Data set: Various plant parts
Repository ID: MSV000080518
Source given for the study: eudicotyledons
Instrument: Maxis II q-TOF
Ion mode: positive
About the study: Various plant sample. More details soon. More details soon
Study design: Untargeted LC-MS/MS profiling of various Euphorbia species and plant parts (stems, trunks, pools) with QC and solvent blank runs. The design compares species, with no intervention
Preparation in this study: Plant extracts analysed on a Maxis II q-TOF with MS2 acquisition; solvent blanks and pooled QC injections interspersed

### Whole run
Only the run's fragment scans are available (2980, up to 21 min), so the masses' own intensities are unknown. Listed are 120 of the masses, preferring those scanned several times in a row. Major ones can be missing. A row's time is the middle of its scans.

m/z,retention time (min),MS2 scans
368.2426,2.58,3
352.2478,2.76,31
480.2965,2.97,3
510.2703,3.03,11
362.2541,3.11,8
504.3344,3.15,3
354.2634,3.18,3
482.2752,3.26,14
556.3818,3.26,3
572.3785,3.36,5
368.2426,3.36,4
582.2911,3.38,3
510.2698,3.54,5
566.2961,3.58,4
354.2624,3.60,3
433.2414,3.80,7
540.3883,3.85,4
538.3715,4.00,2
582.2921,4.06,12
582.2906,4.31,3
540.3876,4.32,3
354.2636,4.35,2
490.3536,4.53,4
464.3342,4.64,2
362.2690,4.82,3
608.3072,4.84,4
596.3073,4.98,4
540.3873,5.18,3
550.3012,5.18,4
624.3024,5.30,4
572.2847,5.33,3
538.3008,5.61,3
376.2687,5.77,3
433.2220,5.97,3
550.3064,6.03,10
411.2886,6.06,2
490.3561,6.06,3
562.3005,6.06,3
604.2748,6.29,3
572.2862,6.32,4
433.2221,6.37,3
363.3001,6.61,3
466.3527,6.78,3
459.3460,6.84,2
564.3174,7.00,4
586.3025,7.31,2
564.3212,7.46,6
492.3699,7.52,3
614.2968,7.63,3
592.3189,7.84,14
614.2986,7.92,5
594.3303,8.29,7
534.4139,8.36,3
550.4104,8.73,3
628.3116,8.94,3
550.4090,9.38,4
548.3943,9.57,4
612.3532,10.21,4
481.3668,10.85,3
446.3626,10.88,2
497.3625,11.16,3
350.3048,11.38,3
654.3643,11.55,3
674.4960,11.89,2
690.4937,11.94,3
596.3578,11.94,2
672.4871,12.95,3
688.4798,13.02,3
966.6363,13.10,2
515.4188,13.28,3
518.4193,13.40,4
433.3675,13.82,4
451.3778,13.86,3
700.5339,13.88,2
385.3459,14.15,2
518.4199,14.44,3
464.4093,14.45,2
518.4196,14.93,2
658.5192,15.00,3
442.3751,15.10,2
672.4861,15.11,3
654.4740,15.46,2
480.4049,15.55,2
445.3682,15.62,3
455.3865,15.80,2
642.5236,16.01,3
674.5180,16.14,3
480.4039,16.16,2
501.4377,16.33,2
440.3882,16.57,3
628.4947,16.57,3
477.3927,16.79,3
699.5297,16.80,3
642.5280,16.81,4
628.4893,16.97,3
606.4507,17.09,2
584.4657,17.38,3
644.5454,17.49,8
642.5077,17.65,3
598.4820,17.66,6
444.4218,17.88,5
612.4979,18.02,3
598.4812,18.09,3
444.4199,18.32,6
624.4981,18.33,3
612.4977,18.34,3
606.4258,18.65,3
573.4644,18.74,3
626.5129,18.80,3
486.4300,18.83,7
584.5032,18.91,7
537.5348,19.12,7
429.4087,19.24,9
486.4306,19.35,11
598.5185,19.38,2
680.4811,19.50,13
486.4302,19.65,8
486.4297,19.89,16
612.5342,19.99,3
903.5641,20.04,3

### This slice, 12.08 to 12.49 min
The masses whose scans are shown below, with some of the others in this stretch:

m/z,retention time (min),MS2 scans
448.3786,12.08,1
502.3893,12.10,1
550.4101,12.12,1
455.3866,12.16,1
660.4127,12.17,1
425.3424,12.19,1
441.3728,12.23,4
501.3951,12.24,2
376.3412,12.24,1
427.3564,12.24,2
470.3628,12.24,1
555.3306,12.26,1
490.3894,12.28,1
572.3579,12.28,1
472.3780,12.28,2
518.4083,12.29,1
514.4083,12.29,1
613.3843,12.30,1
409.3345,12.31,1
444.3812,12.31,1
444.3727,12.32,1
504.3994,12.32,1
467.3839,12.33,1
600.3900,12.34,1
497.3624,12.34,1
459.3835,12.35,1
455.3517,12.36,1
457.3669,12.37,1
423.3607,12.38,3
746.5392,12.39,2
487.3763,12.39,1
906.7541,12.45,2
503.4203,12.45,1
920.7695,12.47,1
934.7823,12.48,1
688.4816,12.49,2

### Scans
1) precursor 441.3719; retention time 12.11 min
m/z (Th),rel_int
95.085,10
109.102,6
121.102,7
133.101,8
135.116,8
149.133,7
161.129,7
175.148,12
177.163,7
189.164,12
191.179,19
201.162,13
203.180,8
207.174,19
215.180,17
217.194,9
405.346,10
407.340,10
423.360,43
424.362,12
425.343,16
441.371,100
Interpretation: The ion is C30H49O2+. Estimated probability 1.00. Class: Prenol lipids.
Fragment ions: 441.371: precursor; 425.343: C29H45O2+; 423.360: C30H47O+; 405.346: C30H45+; 217.194: C16H25+; 215.180: C16H23+; 207.174: C14H23O+; 201.162: C15H21+; 177.163: C13H21+; 175.148: C13H19+; 133.101: C10H13+; 109.102: C8H13+; 95.085: C7H11+

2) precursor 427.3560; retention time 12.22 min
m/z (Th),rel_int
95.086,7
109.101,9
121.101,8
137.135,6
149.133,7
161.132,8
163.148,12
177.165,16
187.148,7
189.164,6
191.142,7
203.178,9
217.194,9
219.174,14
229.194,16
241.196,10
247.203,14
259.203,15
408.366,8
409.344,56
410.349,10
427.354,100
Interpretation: The ion is C29H47O2+. Estimated probability 1.00.
Fragment ions: 427.354: precursor; 409.344: C29H45O+; 259.203: C18H27O+; 247.203: C17H27O+; 241.196: C18H25+; 229.194: C17H25+; 219.174: C15H23O+; 217.194: C16H25+; 191.142: C13H19O+; 187.148: C14H19+; 177.165: C13H21+; 109.101: C8H13+; 95.086: C7H11+

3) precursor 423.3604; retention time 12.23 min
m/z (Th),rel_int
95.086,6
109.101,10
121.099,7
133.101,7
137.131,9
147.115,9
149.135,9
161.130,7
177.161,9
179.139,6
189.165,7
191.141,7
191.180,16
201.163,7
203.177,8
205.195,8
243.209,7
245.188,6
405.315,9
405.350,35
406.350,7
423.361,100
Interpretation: The ion is C30H47O+. Estimated probability 0.90.
Fragment ions: 423.361: precursor; 405.350: C30H45+; 245.188: C17H25O+; 243.209: C18H27+; 205.195: C15H25+; 201.163: C15H21+; 191.141: C13H19O+; 147.115: C11H15+; 137.131: C10H17+; 133.101: C10H13+; 109.101: C8H13+; 95.086: C7H11+

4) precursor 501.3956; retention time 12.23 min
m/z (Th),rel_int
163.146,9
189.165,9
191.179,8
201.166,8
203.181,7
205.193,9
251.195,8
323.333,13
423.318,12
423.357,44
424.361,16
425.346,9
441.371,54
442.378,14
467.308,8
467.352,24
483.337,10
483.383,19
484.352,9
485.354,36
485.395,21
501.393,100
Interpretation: Tentative composition C32H53O4+. Estimated probability 0.57.
Fragment ions: 501.393: precursor; 483.383: C32H51O3+; 467.352: C31H47O3+; 441.371: C30H49O2+; 423.357: C30H47O+; 323.333: C22H43O+; 205.193: C15H25+

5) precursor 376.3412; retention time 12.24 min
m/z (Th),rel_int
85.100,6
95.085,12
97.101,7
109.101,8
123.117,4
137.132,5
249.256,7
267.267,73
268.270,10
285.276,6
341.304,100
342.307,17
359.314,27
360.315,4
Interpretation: Probably MG 18:0, C21H42O4, as [M+NH4]+. Estimated probability 0.75.
Fragment ions: 359.314: C21H43O4+; 341.304: C21H41O3+; 285.276: C18H37O2+; 267.267: C18H35O+; 249.256: C18H33+; 137.132: C10H17+; 109.101: C8H13+; 97.101: C7H13+; 95.085: C7H11+; 85.100: C6H13+

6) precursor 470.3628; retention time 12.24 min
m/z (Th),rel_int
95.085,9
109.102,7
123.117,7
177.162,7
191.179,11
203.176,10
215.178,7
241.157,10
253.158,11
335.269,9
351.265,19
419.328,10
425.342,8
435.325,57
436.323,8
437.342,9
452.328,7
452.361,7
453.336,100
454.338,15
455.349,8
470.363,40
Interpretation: Tentative composition C30H48NO3+. Estimated probability 0.66.
Fragment ions: 470.363: precursor; 453.336: C30H45O3+; 436.323: C29H42NO2+; 435.325: C30H43O2+; 425.342: C29H45O2+; 351.265: C25H35O+; 335.269: C25H35+; 253.158: C18H21O+; 241.157: C17H21O+; 215.178: C16H23+; 177.162: C13H21+; 109.102: C8H13+; 95.085: C7H11+

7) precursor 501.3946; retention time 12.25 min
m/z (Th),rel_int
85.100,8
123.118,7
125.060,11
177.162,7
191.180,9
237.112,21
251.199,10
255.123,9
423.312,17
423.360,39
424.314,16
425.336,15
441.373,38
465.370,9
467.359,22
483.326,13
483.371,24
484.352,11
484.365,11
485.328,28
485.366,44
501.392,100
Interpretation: The ion is C32H53O4+. This scan alone may not settle the call. Estimated probability 0.93.
Fragment ions: 501.392: precursor; 485.366: C31H49O4+; 465.370: C32H49O2+; 441.373: C30H49O2+; 425.336: C29H45O2+; 423.360: C30H47O+; 251.199: C16H27O2+; 237.112: C13H17O4+; 177.162: C13H21+; 125.060: C7H9O2+; 85.100: C6H13+

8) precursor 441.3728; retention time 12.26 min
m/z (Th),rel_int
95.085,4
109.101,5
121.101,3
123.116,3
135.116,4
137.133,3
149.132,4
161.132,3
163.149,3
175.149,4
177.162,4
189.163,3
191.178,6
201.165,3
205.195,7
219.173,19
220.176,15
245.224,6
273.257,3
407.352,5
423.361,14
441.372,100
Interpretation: Likely formula C30H48O2 ([M+H]+, ion C30H49O2+). Estimated probability 0.92.
Fragment ions: 441.372: precursor; 423.361: C30H47O+; 273.257: C20H33+; 245.224: C18H29+; 219.173: C15H23O+; 205.195: C15H25+; 201.165: C15H21+; 177.162: C13H21+; 175.149: C13H19+; 137.133: C10H17+; 109.101: C8H13+; 95.085: C7H11+

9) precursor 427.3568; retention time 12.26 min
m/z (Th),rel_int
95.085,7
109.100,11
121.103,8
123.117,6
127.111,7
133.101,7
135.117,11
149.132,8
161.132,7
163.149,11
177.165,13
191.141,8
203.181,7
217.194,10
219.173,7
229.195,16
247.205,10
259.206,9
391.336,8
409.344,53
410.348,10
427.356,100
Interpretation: The ion is C29H47O2+. Estimated probability 0.98.
Fragment ions: 427.356: precursor; 409.344: C29H45O+; 391.336: C29H43+; 259.206: C18H27O+; 247.205: C17H27O+; 229.195: C17H25+; 219.173: C15H23O+; 217.194: C16H25+; 191.141: C13H19O+; 177.165: C13H21+; 133.101: C10H13+; 127.111: C8H15O+; 109.100: C8H13+; 95.085: C7H11+

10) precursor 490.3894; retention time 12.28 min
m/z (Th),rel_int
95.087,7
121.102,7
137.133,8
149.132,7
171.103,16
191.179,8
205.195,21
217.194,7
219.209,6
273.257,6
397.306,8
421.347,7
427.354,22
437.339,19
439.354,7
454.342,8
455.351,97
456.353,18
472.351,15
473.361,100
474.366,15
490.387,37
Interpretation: The ion is C30H52NO4+. Estimated probability 1.00.
Fragment ions: 490.387: precursor; 473.361: C30H49O4+; 455.351: C30H47O3+; 437.339: C30H45O2+; 427.354: C29H47O2+; 397.306: C27H41O2+; 273.257: C20H33+; 219.209: C16H27+; 217.194: C16H25+; 205.195: C15H25+; 171.103: C9H15O3+; 137.133: C10H17+; 95.087: C7H11+

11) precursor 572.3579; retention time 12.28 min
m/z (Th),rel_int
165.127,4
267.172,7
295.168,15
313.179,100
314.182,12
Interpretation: Tentative composition C33H50NO7+. Estimated probability 0.50.
Fragment ions: 313.179: C20H25O3+; 295.168: C20H23O2+; 267.172: C19H23O+; 165.127: C11H17O+

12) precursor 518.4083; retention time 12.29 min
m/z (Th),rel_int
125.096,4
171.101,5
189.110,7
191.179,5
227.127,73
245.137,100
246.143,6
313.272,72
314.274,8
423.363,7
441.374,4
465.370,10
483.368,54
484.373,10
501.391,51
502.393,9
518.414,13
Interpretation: Tentative composition C28H56NO7+.
Fragment ions: 483.368: C28H51O6+; 313.272: C19H37O3+; 245.137: C12H21O5+; 227.127: C12H19O4+; 189.110: C9H17O4+; 171.101: C9H15O3+; 125.096: C8H13O+

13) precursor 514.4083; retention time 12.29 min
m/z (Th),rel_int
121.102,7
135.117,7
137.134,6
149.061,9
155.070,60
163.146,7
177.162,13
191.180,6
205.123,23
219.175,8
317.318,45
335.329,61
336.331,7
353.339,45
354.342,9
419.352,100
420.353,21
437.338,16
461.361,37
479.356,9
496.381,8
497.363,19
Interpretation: Likely formula C29H52O6 ([M+NH4]+, ion C29H56NO6+). Estimated probability 0.97.
Fragment ions: 461.361: C29H49O4+; 419.352: C27H47O3+; 353.339: C23H45O2+; 335.329: C23H43O+; 317.318: C23H41+; 219.175: C15H23O+; 205.123: C13H17O2+; 177.162: C13H21+; 155.070: C8H11O3+; 149.061: C9H9O2+

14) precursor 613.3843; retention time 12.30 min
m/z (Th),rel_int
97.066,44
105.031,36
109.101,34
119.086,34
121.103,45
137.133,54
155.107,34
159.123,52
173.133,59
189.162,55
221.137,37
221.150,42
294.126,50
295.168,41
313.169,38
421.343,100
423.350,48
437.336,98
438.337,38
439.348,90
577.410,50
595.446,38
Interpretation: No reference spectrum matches. Formula: undetermined. Precursor loses HCl to 577.410. Small ions: 137.133 C10H17+, 97.066 C6H9O+.

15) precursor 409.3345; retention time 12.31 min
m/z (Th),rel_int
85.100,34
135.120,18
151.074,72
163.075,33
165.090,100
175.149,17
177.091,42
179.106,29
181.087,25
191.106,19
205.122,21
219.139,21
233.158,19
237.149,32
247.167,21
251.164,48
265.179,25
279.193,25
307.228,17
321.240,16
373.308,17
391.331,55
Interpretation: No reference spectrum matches. Formula: undetermined. Small ions: 85.100 C6H13+.

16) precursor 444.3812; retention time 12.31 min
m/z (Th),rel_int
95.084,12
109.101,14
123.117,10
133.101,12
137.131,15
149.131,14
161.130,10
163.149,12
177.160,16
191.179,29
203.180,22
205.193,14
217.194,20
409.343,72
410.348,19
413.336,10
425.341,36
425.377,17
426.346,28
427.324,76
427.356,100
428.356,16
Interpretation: Likely formula C29H46O2 ([M+NH4]+, ion C29H50NO2+). This scan alone may not settle the call. Estimated probability 0.84.
Fragment ions: 428.356: C28H46NO2+; 427.356: C29H47O2+; 413.336: C28H45O2+; 409.343: C29H45O+; 217.194: C16H25+; 205.193: C15H25+; 137.131: C10H17+; 133.101: C10H13+; 109.101: C8H13+; 95.084: C7H11+

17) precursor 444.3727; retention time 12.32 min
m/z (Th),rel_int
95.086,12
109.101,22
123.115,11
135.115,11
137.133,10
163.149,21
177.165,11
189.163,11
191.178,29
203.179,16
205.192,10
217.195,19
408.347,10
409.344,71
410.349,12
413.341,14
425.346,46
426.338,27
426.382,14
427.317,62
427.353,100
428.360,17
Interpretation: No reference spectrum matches. Formula: undetermined. Precursor loses 2 H2O to 408.347. Small ions: 137.133 C10H17+, 109.101 C8H13+, 95.086 C7H11+.

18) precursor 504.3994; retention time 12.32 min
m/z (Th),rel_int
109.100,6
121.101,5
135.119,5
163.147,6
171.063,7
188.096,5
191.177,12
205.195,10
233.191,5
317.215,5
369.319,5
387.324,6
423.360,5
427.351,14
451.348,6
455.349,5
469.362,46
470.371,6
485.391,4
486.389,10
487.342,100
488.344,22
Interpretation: Tentative composition C31H54NO4+. This scan alone may not settle the call. Much of the strong signal is not assigned to this ion.

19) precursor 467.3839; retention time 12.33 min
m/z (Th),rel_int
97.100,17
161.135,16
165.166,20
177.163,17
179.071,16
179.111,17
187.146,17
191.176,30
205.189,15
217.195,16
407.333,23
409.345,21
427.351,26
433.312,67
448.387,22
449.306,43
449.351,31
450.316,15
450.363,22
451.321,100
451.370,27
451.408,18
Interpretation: Tentative composition C30H52NaO2+. This ion alone may not settle the call.

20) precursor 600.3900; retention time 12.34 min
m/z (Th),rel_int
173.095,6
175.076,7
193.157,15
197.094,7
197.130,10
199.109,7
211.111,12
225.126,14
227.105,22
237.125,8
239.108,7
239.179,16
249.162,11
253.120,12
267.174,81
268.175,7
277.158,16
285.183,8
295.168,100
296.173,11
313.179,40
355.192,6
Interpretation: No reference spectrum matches. Ranked ion formulas (unconfirmed): C35H54NO7+, score 0.25.

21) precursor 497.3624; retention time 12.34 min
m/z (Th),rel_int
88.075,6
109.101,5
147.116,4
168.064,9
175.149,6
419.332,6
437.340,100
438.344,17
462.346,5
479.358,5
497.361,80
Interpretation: The ion is C32H49O4+. Estimated probability 0.99.
Fragment ions: 497.361: precursor; 437.340: C30H45O2+; 419.332: C30H43O+; 175.149: C13H19+; 147.116: C11H15+; 109.101: C8H13+

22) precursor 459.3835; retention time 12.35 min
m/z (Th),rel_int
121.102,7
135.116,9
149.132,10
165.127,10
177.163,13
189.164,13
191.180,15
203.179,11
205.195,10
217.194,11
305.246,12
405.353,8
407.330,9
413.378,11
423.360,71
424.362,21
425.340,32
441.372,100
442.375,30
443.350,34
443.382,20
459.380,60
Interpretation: Likely formula C30H50O3 ([M+H]+, ion C30H51O3+). This scan alone may not settle the call. Estimated probability 0.71.
Fragment ions: 459.380: precursor; 443.350: C29H47O3+; 441.372: C30H49O2+; 425.340: C29H45O2+; 423.360: C30H47O+; 413.378: C29H49O+; 407.330: C29H43O+; 405.353: C30H45+; 305.246: C20H33O2+; 217.194: C16H25+; 205.195: C15H25+; 177.163: C13H21+; 165.127: C11H17O+

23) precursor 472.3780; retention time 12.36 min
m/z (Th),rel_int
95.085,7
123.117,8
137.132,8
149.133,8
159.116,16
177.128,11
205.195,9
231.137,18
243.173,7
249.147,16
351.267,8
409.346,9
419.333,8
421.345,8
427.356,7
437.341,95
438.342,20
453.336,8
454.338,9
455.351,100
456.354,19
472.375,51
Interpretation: Likely formula C30H46O3 ([M+NH4]+, ion C30H50NO3+). Estimated probability 0.97.
Fragment ions: 472.375: precursor; 455.351: C30H47O3+; 437.341: C30H45O2+; 427.356: C29H47O2+; 419.333: C30H43O+; 409.346: C29H45O+; 249.147: C15H21O3+; 243.173: C17H23O+; 231.137: C15H19O2+; 205.195: C15H25+; 177.128: C12H17O+; 159.116: C12H15+; 137.132: C10H17+; 95.085: C7H11+

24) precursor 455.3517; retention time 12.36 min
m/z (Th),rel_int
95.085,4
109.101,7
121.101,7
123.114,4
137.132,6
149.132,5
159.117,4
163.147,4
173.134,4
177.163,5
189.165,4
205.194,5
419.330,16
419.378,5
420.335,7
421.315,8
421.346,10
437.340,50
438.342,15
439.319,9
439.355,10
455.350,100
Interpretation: Likely formula C30H46O3 ([M+H]+, ion C30H47O3+). Estimated probability 0.80.
Fragment ions: 455.350: precursor; 439.319: C29H43O3+; 437.340: C30H45O2+; 419.330: C30H43O+; 205.194: C15H25+; 177.163: C13H21+; 159.117: C12H15+; 137.132: C10H17+; 109.101: C8H13+; 95.085: C7H11+

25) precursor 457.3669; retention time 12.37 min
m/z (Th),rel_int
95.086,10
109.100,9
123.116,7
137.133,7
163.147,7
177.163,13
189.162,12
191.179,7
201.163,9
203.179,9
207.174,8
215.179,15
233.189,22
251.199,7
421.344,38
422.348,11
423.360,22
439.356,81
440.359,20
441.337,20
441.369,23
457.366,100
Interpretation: The ion is C30H49O3+. Estimated probability 1.00.
Fragment ions: 457.366: precursor; 441.337: C29H45O3+; 439.356: C30H47O2+; 421.344: C30H45O+; 251.199: C16H27O2+; 233.189: C16H25O+; 215.179: C16H23+; 207.174: C14H23O+; 201.163: C15H21+; 177.163: C13H21+; 137.133: C10H17+; 109.100: C8H13+; 95.086: C7H11+

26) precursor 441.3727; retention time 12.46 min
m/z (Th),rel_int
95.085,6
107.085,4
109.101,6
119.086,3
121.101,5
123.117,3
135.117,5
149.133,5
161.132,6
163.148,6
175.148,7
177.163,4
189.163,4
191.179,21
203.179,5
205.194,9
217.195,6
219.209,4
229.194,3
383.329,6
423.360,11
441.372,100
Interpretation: The ion is C30H49O2+. Estimated probability 1.00.
Fragment ions: 441.372: precursor; 423.360: C30H47O+; 383.329: C27H43O+; 229.194: C17H25+; 219.209: C16H27+; 217.195: C16H25+; 205.194: C15H25+; 177.163: C13H21+; 175.148: C13H19+; 119.086: C9H11+; 109.101: C8H13+; 107.085: C8H11+; 95.085: C7H11+

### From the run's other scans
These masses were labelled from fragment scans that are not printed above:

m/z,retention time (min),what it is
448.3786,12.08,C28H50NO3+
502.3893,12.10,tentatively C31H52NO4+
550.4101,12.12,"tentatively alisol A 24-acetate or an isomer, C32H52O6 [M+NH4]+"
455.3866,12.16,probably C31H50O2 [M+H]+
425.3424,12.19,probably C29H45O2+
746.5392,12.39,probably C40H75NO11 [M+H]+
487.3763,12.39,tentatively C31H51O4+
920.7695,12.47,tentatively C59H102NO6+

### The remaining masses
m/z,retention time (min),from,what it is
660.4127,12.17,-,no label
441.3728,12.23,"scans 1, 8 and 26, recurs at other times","probably C30H48O2 [M+H]+ (perhaps background, or a peak's tail)"
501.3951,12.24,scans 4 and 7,tentatively C32H53O4+
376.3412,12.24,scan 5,"likely MG 18:0, C21H42O4 [M+NH4]+"
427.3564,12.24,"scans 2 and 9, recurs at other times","C29H47O2+ (perhaps background, or a peak's tail)"
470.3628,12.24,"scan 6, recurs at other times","tentatively C30H48NO3+ (perhaps background, or a peak's tail)"
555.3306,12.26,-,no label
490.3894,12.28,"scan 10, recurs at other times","C30H52NO4+ (perhaps background, or a peak's tail)"
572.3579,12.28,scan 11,tentatively C33H50NO7+
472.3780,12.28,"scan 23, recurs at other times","probably C30H46O3 [M+NH4]+ (perhaps background, or a peak's tail)"
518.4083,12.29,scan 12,tentatively C28H56NO7+
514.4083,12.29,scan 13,probably C29H52O6 [M+NH4]+
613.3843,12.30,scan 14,no label
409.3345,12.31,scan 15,no label
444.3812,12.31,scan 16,probably C29H46O2 [M+NH4]+
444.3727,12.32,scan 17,no label
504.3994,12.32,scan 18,tentatively C31H54NO4+ (the spectrum may be mixed)
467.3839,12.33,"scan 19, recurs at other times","tentatively C30H52NaO2+ (perhaps background, or a peak's tail)"
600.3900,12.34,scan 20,no label
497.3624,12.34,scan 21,C32H49O4+
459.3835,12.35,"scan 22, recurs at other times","probably C30H50O3 [M+H]+ (perhaps background, or a peak's tail)"
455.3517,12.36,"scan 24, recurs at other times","probably C30H46O3 [M+H]+ (perhaps background, or a peak's tail)"
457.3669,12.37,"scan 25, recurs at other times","C30H49O3+ (perhaps background, or a peak's tail)"
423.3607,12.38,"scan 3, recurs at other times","C30H47O+ (perhaps background, or a peak's tail)"
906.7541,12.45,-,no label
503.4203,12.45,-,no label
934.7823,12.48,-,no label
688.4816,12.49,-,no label